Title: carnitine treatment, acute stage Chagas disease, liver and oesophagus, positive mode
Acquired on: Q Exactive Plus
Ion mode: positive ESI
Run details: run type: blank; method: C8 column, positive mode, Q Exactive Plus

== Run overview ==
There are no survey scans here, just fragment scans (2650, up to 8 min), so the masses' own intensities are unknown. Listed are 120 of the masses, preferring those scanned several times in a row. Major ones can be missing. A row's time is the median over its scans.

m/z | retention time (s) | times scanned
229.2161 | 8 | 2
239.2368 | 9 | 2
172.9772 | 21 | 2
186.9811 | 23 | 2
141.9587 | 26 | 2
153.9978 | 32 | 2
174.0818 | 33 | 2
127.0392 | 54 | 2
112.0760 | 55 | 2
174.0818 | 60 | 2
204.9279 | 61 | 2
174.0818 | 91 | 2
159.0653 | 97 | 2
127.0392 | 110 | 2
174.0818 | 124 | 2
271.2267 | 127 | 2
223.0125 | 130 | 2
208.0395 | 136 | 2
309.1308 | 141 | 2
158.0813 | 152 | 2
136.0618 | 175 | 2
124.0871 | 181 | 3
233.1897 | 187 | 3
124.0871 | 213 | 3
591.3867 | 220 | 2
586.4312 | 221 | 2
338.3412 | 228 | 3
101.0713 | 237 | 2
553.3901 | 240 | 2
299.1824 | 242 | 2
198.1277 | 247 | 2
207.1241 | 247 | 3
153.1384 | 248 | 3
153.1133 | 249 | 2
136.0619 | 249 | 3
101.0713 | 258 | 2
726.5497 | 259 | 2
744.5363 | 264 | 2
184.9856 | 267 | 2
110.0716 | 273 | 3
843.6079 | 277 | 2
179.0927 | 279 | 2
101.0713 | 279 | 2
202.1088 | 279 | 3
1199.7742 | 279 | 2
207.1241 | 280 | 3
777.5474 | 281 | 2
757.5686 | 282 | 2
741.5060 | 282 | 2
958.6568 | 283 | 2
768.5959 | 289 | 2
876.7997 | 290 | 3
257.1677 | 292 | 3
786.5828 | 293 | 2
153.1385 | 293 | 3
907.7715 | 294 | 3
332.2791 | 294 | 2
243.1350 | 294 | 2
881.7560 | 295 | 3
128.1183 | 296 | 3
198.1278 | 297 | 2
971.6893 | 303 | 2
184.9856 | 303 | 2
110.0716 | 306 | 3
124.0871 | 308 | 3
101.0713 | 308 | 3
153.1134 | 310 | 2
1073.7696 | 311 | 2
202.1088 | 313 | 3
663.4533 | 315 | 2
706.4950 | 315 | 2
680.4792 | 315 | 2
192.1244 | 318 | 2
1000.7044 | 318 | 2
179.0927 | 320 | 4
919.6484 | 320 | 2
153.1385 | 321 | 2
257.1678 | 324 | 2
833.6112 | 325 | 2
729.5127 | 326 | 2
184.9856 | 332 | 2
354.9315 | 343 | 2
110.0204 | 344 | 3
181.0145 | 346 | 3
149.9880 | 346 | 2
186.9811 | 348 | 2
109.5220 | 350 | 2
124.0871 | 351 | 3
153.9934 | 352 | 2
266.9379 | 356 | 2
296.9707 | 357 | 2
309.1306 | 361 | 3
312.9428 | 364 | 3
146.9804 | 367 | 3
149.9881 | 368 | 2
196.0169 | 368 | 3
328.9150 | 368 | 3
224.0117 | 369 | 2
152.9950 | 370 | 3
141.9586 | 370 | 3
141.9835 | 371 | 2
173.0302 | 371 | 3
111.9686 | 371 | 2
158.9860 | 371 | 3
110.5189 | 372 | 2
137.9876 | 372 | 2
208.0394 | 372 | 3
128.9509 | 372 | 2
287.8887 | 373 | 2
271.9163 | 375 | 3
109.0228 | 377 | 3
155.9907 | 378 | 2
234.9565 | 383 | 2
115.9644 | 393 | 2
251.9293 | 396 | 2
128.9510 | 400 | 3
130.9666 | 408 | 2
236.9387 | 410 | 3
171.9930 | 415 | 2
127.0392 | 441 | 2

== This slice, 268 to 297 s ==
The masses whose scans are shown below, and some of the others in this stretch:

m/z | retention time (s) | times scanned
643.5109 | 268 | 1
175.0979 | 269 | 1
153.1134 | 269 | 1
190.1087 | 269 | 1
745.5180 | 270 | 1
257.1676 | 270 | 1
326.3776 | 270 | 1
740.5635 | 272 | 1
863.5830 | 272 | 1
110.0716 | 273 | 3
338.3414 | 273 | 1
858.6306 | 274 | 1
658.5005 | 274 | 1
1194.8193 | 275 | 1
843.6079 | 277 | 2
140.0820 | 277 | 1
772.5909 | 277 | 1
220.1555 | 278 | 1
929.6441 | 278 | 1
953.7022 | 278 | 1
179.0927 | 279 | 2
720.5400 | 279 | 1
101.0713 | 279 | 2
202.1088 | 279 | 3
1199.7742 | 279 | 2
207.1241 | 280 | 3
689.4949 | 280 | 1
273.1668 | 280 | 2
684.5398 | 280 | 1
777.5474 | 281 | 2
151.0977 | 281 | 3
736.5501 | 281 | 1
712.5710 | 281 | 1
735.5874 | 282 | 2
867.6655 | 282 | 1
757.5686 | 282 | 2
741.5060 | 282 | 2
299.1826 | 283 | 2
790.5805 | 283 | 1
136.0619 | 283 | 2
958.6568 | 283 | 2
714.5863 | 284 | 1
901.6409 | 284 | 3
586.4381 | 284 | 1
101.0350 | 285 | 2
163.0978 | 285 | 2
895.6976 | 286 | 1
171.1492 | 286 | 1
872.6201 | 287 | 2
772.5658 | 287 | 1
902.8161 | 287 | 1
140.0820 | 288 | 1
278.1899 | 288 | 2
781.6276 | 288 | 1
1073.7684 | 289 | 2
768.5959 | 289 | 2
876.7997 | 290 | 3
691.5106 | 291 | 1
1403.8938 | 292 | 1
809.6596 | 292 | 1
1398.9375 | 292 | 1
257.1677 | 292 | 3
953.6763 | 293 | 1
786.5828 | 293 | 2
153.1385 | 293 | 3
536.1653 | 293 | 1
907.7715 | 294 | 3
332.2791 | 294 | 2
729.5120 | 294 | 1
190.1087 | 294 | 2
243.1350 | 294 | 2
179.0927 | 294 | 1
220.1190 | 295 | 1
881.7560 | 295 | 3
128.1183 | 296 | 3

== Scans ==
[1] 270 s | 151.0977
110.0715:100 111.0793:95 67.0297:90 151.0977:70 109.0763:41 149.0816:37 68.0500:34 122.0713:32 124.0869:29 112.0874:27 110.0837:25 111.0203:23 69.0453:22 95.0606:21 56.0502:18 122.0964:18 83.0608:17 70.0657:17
The ion is C7H11N4+.
Assigned peaks:
- 151.0977: C7H11N4+ precursor
- 124.0869: C6H10N3+ (HCN lost)
- 122.0713: C6H8N3+ (CH3N lost)
- 112.0874: C5H10N3+ (C2HN lost)
- 110.0715: C5H8N3+ (C2H3N lost)
- 109.0763: C6H9N2+ (CH2N2 lost)
- 95.0606: C5H7N2+ (C2H4N2 lost)
- 83.0608: C4H7N2+ (C3H4N2 lost)
- 70.0657: C4H8N+ (C3H3N3 lost)
- 69.0453: C3H5N2+ (C4H6N2 lost)
- 68.0500: C4H6N+ (C3H5N3 lost)
- 67.0297: C3H3N2+ (C4H8N2 lost)
- 56.0502: C3H6N+ (C4H5N3 lost)

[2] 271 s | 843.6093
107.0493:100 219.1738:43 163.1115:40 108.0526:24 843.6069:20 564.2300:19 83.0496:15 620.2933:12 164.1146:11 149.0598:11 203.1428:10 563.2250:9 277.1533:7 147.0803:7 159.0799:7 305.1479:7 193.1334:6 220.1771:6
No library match. No formula scored well. By mass alone: 107.0493 C7H7O+, 83.0496 C5H7O+.

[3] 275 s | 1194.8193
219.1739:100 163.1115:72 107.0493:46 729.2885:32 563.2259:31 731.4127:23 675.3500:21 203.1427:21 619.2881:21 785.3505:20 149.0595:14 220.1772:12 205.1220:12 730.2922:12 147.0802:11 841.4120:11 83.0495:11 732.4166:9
[M+NH4]+ of C73H108O12, probably Antioxidant 1010, CC(C)(C)c1cc(CCC(=O)OCC(COC(=O)CCc2cc(C(C)(C)C)c(O)c(C(C)(C)C)c2)(COC(=O)CCc2cc(C(C)(C)C)c(O)c(C(C)(C)C)c2)COC(=O)CCc2cc(C(C)(C)C)c(O)c(C(C)(C)C)c2)cc(C(C)(C)C)c1O. Another ion of the same compound would help confirm this.
Assigned peaks:
- 841.4120: C49H61O12+
- 785.3505: C45H53O12+
- 731.4127: C44H59O9+
- 729.2885: C41H45O12+
- 675.3500: C40H51O9+
- 219.1739: C15H23O+
- 205.1220: C13H17O2+
- 203.1427: C14H19O+
- 163.1115: C11H15O+
- 149.0595: C9H9O2+
- 147.0802: C10H11O+
- 107.0493: C7H7O+ hydroxybenzyl
- 83.0495: C5H7O+

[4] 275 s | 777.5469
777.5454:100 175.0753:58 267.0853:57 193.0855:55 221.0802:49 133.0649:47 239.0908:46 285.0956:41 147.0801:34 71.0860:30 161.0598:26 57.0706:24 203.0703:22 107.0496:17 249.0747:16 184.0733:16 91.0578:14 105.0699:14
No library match. No formula scored well. By mass alone: 107.0496 C7H7O+, 105.0699 C8H9+, 71.0860 C5H11+, 57.0706 C4H9+.

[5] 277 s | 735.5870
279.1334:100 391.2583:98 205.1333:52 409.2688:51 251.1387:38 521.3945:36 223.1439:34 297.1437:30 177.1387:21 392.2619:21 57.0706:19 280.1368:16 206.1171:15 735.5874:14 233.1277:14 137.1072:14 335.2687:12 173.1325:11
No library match. No formula scored well. By mass alone: 173.1325 C13H17+, 137.1072 C8H13N2+, 57.0706 C4H9+.

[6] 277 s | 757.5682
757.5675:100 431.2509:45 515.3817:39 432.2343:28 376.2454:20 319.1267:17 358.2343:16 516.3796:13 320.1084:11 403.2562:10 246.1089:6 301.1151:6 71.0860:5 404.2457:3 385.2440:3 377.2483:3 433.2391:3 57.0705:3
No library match. Tentative formulas, best first: C40H77N4O9+ 0.16. By mass alone: 71.0860 C5H11+, 57.0705 C4H9+.

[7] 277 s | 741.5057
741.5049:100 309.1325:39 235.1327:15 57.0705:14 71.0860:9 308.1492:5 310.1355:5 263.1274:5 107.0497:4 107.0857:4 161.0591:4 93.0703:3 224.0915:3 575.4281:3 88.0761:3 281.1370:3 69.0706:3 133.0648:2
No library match. No formula scored well. By mass alone: 107.0857 C8H11+, 107.0497 C7H7O+, 93.0703 C7H9+, 88.0761 C4H10NO+, 71.0860 C5H11+, 69.0706 C5H9+, 57.0705 C4H9+.

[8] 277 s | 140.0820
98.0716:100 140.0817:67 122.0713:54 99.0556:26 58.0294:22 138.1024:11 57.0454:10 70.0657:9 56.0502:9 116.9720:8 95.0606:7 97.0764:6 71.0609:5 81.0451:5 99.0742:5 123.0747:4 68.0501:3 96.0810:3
The ion is C6H10N3O+.
Assigned peaks:
- 140.0817: C6H10N3O+ precursor
- 122.0713: C6H8N3+ (H2O lost)
- 99.0556: C4H7N2O+ (C2H3N lost)
- 98.0716: C4H8N3+ (C2H2O lost)
- 97.0764: C5H9N2+ (HNCO lost)
- 95.0606: C5H7N2+ (CH3NO lost)
- 81.0451: C4H5N2+ (C2H5NO lost)
- 71.0609: C3H7N2+ (C3H3NO lost)
- 70.0657: C4H8N+ (C2H2N2O lost)
- 58.0294: C2H4NO+ (C4H6N2 lost)
- 57.0454: C2H5N2+ (C4H5NO lost)
- 56.0502: C3H6N+ (C3H4N2O lost)

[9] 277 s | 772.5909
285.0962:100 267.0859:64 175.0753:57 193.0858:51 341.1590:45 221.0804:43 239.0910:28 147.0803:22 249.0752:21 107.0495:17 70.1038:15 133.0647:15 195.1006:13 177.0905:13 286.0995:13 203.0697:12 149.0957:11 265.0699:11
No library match. No formula scored well. By mass alone: 107.0495 C7H7O+.

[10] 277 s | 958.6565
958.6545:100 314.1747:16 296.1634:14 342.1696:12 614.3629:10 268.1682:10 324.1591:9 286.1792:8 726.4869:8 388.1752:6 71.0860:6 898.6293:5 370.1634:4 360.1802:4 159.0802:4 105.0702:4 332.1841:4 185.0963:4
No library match. No formula scored well. By mass alone: 105.0702 C8H9+, 71.0860 C5H11+.

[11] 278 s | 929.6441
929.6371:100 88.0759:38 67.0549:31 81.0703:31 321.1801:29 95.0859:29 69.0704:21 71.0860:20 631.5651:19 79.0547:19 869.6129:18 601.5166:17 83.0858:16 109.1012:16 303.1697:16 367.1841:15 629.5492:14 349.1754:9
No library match. No formula scored well. By mass alone: 109.1012 C8H13+, 95.0859 C7H11+, 88.0759 C4H10NO+, 83.0858 C6H11+, 81.0703 C6H9+, 79.0547 C6H7+, 71.0860 C5H11+, 69.0704 C5H9+, 67.0549 C5H7+.

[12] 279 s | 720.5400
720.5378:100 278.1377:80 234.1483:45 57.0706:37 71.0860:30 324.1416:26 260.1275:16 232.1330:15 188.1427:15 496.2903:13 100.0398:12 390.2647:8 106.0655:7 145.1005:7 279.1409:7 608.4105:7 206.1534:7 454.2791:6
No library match. No formula scored well. By mass alone: 145.1005 C11H13+, 106.0655 C7H8N+, 100.0398 C4H6NO2+, 71.0860 C5H11+, 57.0706 C4H9+.

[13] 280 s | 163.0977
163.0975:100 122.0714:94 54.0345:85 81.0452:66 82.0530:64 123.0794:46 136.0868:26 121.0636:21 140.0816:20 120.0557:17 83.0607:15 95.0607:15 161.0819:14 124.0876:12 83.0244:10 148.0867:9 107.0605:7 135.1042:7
The ion is C8H11N4+.
Assigned peaks:
- 163.0975: C8H11N4+ precursor
- 136.0868: C7H10N3+ (HCN lost)
- 124.0876: C6H10N3+ (C2HN lost)
- 123.0794: C6H9N3+•
- 122.0714: C6H8N3+ (C2H3N lost)
- 121.0636: C6H7N3+•
- 120.0557: C6H6N3+ (C2H5N lost)
- 107.0605: C6H7N2+ (C2H4N2 lost)
- 95.0607: C5H7N2+ (C3H4N2 lost)
- 83.0607: C4H7N2+ (C4H4N2 lost)
- 81.0452: C4H5N2+ (C4H6N2 lost)
- 54.0345: C3H4N+

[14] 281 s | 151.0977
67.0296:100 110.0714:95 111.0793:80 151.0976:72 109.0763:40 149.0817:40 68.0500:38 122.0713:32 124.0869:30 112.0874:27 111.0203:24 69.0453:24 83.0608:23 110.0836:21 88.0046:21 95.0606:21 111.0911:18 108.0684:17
The ion is C7H11N4+.
Assigned peaks:
- 151.0976: C7H11N4+ precursor
- 124.0869: C6H10N3+ (HCN lost)
- 122.0713: C6H8N3+ (CH3N lost)
- 112.0874: C5H10N3+ (C2HN lost)
- 111.0911: C6H11N2+ (CN2 lost)
- 110.0714: C5H8N3+ (C2H3N lost)
- 109.0763: C6H9N2+ (CH2N2 lost)
- 108.0684: C6H8N2+•
- 95.0606: C5H7N2+ (C2H4N2 lost)
- 83.0608: C4H7N2+ (C3H4N2 lost)
- 69.0453: C3H5N2+ (C4H6N2 lost)
- 68.0500: C4H6N+ (C3H5N3 lost)
- 67.0296: C3H3N2+ (C4H8N2 lost)

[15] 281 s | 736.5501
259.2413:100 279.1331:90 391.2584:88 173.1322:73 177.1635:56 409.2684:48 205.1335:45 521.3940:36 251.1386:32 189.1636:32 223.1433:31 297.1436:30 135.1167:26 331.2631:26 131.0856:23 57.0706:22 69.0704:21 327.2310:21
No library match. No formula scored well. By mass alone: 173.1322 C13H17+, 135.1167 C10H15+, 131.0856 C10H11+, 69.0704 C5H9+, 57.0706 C4H9+.

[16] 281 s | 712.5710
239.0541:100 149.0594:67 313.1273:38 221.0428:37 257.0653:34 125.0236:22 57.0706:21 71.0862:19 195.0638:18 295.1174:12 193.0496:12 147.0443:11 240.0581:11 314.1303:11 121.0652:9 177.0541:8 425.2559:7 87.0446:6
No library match. No formula scored well. By mass alone: 125.0236 C6H5O3+, 121.0652 C8H9O+, 87.0446 C4H7O2+, 71.0862 C5H11+, 57.0706 C4H9+.

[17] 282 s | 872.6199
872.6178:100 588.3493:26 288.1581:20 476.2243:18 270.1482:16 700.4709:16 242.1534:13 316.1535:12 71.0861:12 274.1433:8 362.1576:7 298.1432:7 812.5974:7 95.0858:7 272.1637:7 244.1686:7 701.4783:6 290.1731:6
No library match. No formula scored well. Mass differences fit C2H4O2 to 812.5974. By mass alone: 95.0858 C7H11+, 71.0861 C5H11+.

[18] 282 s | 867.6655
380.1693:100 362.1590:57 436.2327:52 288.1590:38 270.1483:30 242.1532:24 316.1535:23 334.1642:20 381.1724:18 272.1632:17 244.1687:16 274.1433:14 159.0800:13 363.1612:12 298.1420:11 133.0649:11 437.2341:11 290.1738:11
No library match. No formula scored well.

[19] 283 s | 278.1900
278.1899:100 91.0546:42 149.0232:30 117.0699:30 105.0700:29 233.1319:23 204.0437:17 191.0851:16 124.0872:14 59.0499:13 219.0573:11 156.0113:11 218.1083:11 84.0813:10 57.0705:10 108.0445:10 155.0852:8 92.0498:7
The ion is C20H24N+.
Assigned peaks:
- 278.1899: C20H24N+ precursor
- 233.1319: C18H17+ (C2H7N lost)
- 218.1083: C17H14+•
- 191.0851: C15H11+ (C5H13N lost)
- 155.0852: C12H11+
- 117.0699: C9H9+
- 105.0700: C8H9+
- 92.0498: C6H6N+
- 91.0546: C7H7+
- 84.0813: C5H10N+
- 57.0705: C4H9+

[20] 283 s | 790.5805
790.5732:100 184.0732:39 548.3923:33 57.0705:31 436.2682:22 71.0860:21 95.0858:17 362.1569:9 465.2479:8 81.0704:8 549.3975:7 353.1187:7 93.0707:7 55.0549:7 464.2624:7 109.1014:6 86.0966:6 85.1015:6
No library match. No formula scored well. By mass alone: 109.1014 C8H13+, 95.0858 C7H11+, 93.0707 C7H9+, 86.0966 C5H12N+, 85.1015 C6H13+, 81.0704 C6H9+, 71.0860 C5H11+, 57.0705 C4H9+, 55.0549 C4H7+.

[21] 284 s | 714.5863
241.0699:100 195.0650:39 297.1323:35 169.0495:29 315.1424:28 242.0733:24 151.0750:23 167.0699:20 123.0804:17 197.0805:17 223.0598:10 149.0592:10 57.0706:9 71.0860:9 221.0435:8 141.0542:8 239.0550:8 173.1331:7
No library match. No formula scored well. By mass alone: 173.1331 C13H17+, 71.0860 C5H11+, 57.0706 C4H9+.

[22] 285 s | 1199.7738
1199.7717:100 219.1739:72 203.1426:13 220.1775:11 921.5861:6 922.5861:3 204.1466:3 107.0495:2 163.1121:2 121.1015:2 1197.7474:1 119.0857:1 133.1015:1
Appears at about the same time as scan 3, and together they fit one molecule, C73H108O12, as [M+NH4]+ there and [M+Na]+ here. Best structure, with high confidence: Antioxidant 1010, CC(C)(C)c1cc(CCC(=O)OCC(COC(=O)CCc2cc(C(C)(C)C)c(O)c(C(C)(C)C)c2)(COC(=O)CCc2cc(C(C)(C)C)c(O)c(C(C)(C)C)c2)COC(=O)CCc2cc(C(C)(C)C)c(O)c(C(C)(C)C)c2)cc(C(C)(C)C)c1O (C73H108O12, [M+Na]+).
Candidates for C73H108O12 [M+Na]+, with the chance of each:
- Antioxidant 1010, CC(C)(C)c1cc(CCC(=O)OCC(COC(=O)CCc2cc(C(C)(C)C)c(O)c(C(C)(C)C)c2)(COC(=O)CCc2cc(C(C)(C)C)c(O)c(C(C)(C)C)c2)COC(=O)CCc2cc(C(C)(C)C)c(O)c(C(C)(C)C)c2)cc(C(C)(C)C)c1O (0.95)
- something else (0.05)
Assigned peaks:
- 1199.7717: C73H108NaO12+ precursor
- 219.1739: C15H23O+
- 203.1426: C14H19O+

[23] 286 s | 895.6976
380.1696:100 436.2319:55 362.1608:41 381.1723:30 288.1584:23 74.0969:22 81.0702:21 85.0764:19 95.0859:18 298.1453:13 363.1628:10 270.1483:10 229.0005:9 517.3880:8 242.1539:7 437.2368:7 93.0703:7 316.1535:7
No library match. No formula scored well. By mass alone: 95.0859 C7H11+, 93.0703 C7H9+, 85.0764 C4H9N2+, 81.0702 C6H9+, 74.0969 C4H12N+.

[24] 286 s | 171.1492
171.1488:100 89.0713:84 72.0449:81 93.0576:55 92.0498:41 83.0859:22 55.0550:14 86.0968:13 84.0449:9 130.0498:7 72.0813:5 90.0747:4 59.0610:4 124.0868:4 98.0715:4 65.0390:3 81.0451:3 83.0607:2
C9H19N2O+; most likely C9H18N2O as [M+H]+. No structure assigned.
Candidates for C9H18N2O [M+H]+, with the chance of each:
- 3-Cyclohexyl-1,1-dimethylurea, CN(C)C(=O)NC1CCCCC1 (0.36)
- something else (0.64)
Assigned peaks:
- 171.1488: C9H19N2O+ precursor
- 93.0576: C6H7N+•
- 92.0498: C6H6N+
- 89.0713: C3H9N2O+ (C6H10 lost)
- 86.0968: C5H12N+ (C4H7NO lost)
- 84.0449: C4H6NO+ (C5H13N lost)
- 83.0859: C6H11+ (C3H8N2O lost)
- 72.0813: C4H10N+ (C5H9NO lost)
- 72.0449: C3H6NO+ (C6H13N lost)
- 65.0390: C5H5+
- 59.0610: C2H7N2+
- 55.0550: C4H7+

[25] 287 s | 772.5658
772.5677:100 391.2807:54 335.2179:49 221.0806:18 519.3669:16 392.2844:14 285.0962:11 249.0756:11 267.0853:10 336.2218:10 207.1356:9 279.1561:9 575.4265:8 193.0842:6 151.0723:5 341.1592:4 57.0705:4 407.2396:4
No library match. No formula scored well. By mass alone: 57.0705 C4H9+.

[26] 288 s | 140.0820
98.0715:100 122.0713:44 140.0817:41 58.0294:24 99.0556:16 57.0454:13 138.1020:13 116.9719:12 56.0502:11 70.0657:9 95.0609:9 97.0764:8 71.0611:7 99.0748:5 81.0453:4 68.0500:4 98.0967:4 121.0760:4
The ion is C6H10N3O+.
Assigned peaks:
- 140.0817: C6H10N3O+ precursor
- 122.0713: C6H8N3+ (H2O lost)
- 99.0556: C4H7N2O+ (C2H3N lost)
- 98.0715: C4H8N3+ (C2H2O lost)
- 97.0764: C5H9N2+ (HNCO lost)
- 95.0609: C5H7N2+ (CH3NO lost)
- 81.0453: C4H5N2+ (C2H5NO lost)
- 71.0611: C3H7N2+ (C3H3NO lost)
- 70.0657: C4H8N+ (C2H2N2O lost)
- 68.0500: C4H6N+ (C2H4N2O lost)
- 58.0294: C2H4NO+ (C4H6N2 lost)
- 57.0454: C2H5N2+ (C4H5NO lost)
- 56.0502: C3H6N+ (C3H4N2O lost)

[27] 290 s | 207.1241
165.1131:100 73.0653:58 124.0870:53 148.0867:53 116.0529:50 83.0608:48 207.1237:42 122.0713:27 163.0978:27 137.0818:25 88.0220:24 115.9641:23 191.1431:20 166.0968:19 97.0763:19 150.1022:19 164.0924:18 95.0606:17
Best ion formula, uncertain: C10H15N4O+.
Assigned peaks:
- 207.1237: C10H15N4O+ precursor
- 166.0968: C8H12N3O+ (C2H3N lost)
- 165.1131: C8H13N4+ (C2H2O lost)
- 163.0978: C8H11N4+ (C2H4O lost)
- 150.1022: C8H12N3+ (C2H3NO lost)
- 148.0867: C8H10N3+ (C2H5NO lost)
- 137.0818: C6H9N4+ (C4H6O lost)
- 124.0870: C6H10N3+ (C4H5NO lost)
- 122.0713: C6H8N3+ (C4H7NO lost)
- 97.0763: C5H9N2+
- 95.0606: C5H7N2+
- 83.0608: C4H7N2+
- 73.0653: C4H9O+

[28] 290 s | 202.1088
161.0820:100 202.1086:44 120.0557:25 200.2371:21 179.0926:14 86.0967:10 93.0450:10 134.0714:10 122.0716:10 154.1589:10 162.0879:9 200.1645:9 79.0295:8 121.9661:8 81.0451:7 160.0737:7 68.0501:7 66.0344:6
The ion is C10H12N5+.
Assigned peaks:
- 202.1086: C10H12N5+ precursor
- 161.0820: C8H9N4+ (C2H3N lost)
- 134.0714: C7H8N3+ (C3H4N2 lost)
- 122.0716: C6H8N3+ (C4H4N2 lost)
- 120.0557: C6H6N3+ (C4H6N2 lost)
- 93.0450: C5H5N2+
- 81.0451: C4H5N2+
- 79.0295: C4H3N2+
- 68.0501: C4H6N+
- 66.0344: C4H4N+

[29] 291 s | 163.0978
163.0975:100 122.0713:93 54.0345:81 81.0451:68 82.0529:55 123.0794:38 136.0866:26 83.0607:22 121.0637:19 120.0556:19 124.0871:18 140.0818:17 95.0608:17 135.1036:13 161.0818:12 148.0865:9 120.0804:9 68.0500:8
The ion is C8H11N4+.
Assigned peaks:
- 163.0975: C8H11N4+ precursor
- 136.0866: C7H10N3+ (HCN lost)
- 124.0871: C6H10N3+ (C2HN lost)
- 123.0794: C6H9N3+•
- 122.0713: C6H8N3+ (C2H3N lost)
- 121.0637: C6H7N3+•
- 120.0556: C6H6N3+ (C2H5N lost)
- 95.0608: C5H7N2+ (C3H4N2 lost)
- 83.0607: C4H7N2+ (C4H4N2 lost)
- 81.0451: C4H5N2+ (C4H6N2 lost)
- 68.0500: C4H6N+ (C4H5N3 lost)
- 54.0345: C3H4N+

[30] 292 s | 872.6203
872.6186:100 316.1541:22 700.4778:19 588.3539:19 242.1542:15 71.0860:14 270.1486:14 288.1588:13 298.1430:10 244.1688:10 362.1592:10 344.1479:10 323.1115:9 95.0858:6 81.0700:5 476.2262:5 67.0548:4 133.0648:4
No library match. No formula scored well. By mass alone: 95.0858 C7H11+, 81.0700 C6H9+, 71.0860 C5H11+, 67.0548 C5H7+.

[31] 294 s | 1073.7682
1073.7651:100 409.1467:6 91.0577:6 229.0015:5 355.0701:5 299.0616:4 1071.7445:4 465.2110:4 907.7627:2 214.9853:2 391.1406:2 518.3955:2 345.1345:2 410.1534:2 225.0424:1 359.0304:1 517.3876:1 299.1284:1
Reads as siloxane background ion. This scan alone may not settle the call.

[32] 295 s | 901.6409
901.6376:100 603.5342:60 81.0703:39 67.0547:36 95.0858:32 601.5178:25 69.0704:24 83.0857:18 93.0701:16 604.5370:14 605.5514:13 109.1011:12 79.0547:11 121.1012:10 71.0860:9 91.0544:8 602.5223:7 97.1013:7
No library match. No formula scored well. By mass alone: 121.1012 C9H13+, 109.1011 C8H13+, 97.1013 C7H13+, 95.0858 C7H11+, 93.0701 C7H9+, 91.0544 C7H7+, 83.0857 C6H11+, 81.0703 C6H9+, 79.0547 C6H7+, 71.0860 C5H11+, 69.0704 C5H9+, 67.0547 C5H7+.

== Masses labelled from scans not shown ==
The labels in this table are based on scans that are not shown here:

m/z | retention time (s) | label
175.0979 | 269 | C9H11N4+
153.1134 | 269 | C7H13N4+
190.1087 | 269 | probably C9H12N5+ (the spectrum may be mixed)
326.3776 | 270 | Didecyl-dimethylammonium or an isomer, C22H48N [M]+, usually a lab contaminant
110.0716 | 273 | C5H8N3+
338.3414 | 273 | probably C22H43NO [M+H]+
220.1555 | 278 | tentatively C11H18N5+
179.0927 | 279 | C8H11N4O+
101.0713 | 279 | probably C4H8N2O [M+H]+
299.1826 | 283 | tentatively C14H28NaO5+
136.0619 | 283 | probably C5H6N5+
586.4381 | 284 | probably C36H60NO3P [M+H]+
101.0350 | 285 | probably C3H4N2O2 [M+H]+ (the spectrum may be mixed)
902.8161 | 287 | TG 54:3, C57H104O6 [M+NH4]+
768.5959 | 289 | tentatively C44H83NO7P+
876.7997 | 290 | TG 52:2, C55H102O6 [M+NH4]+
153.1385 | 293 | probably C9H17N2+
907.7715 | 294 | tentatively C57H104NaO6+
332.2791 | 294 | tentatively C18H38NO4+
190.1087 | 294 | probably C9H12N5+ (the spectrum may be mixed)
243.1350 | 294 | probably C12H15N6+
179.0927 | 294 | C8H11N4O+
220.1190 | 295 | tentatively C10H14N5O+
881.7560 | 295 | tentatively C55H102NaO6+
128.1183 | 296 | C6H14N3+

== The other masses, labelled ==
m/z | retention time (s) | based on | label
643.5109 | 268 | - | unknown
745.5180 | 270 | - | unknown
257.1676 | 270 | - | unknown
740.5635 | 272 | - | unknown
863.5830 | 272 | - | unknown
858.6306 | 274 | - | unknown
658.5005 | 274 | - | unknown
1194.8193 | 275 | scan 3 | likely Antioxidant 1010, C73H108O12 [M+NH4]+, usually a lab contaminant
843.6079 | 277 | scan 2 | unknown
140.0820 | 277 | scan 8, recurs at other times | C6H10N3O+ (perhaps background, or a peak's tail)
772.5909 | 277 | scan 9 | unknown
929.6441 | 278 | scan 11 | unknown
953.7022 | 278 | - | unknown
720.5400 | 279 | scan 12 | unknown
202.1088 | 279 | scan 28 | C10H12N5+
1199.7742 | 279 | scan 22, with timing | probably [M+Na]+ of the molecule that gives 1194.8193 (likely Antioxidant 1010), usually a lab contaminant
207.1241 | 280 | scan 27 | tentatively C10H15N4O+
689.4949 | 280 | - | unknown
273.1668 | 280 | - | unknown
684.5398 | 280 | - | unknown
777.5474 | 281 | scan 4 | unknown
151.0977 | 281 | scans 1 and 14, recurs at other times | C7H11N4+ (perhaps background, or a peak's tail)
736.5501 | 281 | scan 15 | unknown
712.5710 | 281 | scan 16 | unknown
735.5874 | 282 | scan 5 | unknown
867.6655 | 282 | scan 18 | unknown
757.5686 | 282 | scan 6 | unknown
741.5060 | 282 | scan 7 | unknown
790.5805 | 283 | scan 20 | unknown
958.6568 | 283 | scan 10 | unknown
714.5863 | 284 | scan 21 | unknown
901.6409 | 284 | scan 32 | unknown
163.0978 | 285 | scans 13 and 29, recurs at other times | C8H11N4+ (perhaps background, or a peak's tail)
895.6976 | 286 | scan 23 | unknown
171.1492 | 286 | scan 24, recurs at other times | probably C9H18N2O [M+H]+ (perhaps background, or a peak's tail)
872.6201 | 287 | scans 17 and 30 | unknown
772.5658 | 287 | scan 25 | unknown
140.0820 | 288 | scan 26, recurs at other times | C6H10N3O+ (perhaps background, or a peak's tail)
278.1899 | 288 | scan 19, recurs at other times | C20H24N+ (perhaps background, or a peak's tail)
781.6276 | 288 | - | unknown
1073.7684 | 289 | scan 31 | probably a siloxane background ion
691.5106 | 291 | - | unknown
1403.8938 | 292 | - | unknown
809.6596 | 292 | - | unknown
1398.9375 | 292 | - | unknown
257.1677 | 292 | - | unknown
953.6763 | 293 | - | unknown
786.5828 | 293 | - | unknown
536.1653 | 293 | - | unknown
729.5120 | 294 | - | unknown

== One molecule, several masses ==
- At 275 s, 2 masses probably come from one molecule, likely Antioxidant 1010 (C73H108O12), usually a lab contaminant: 1194.8193 [M+NH4]+ and 1199.7742 [M+Na]+.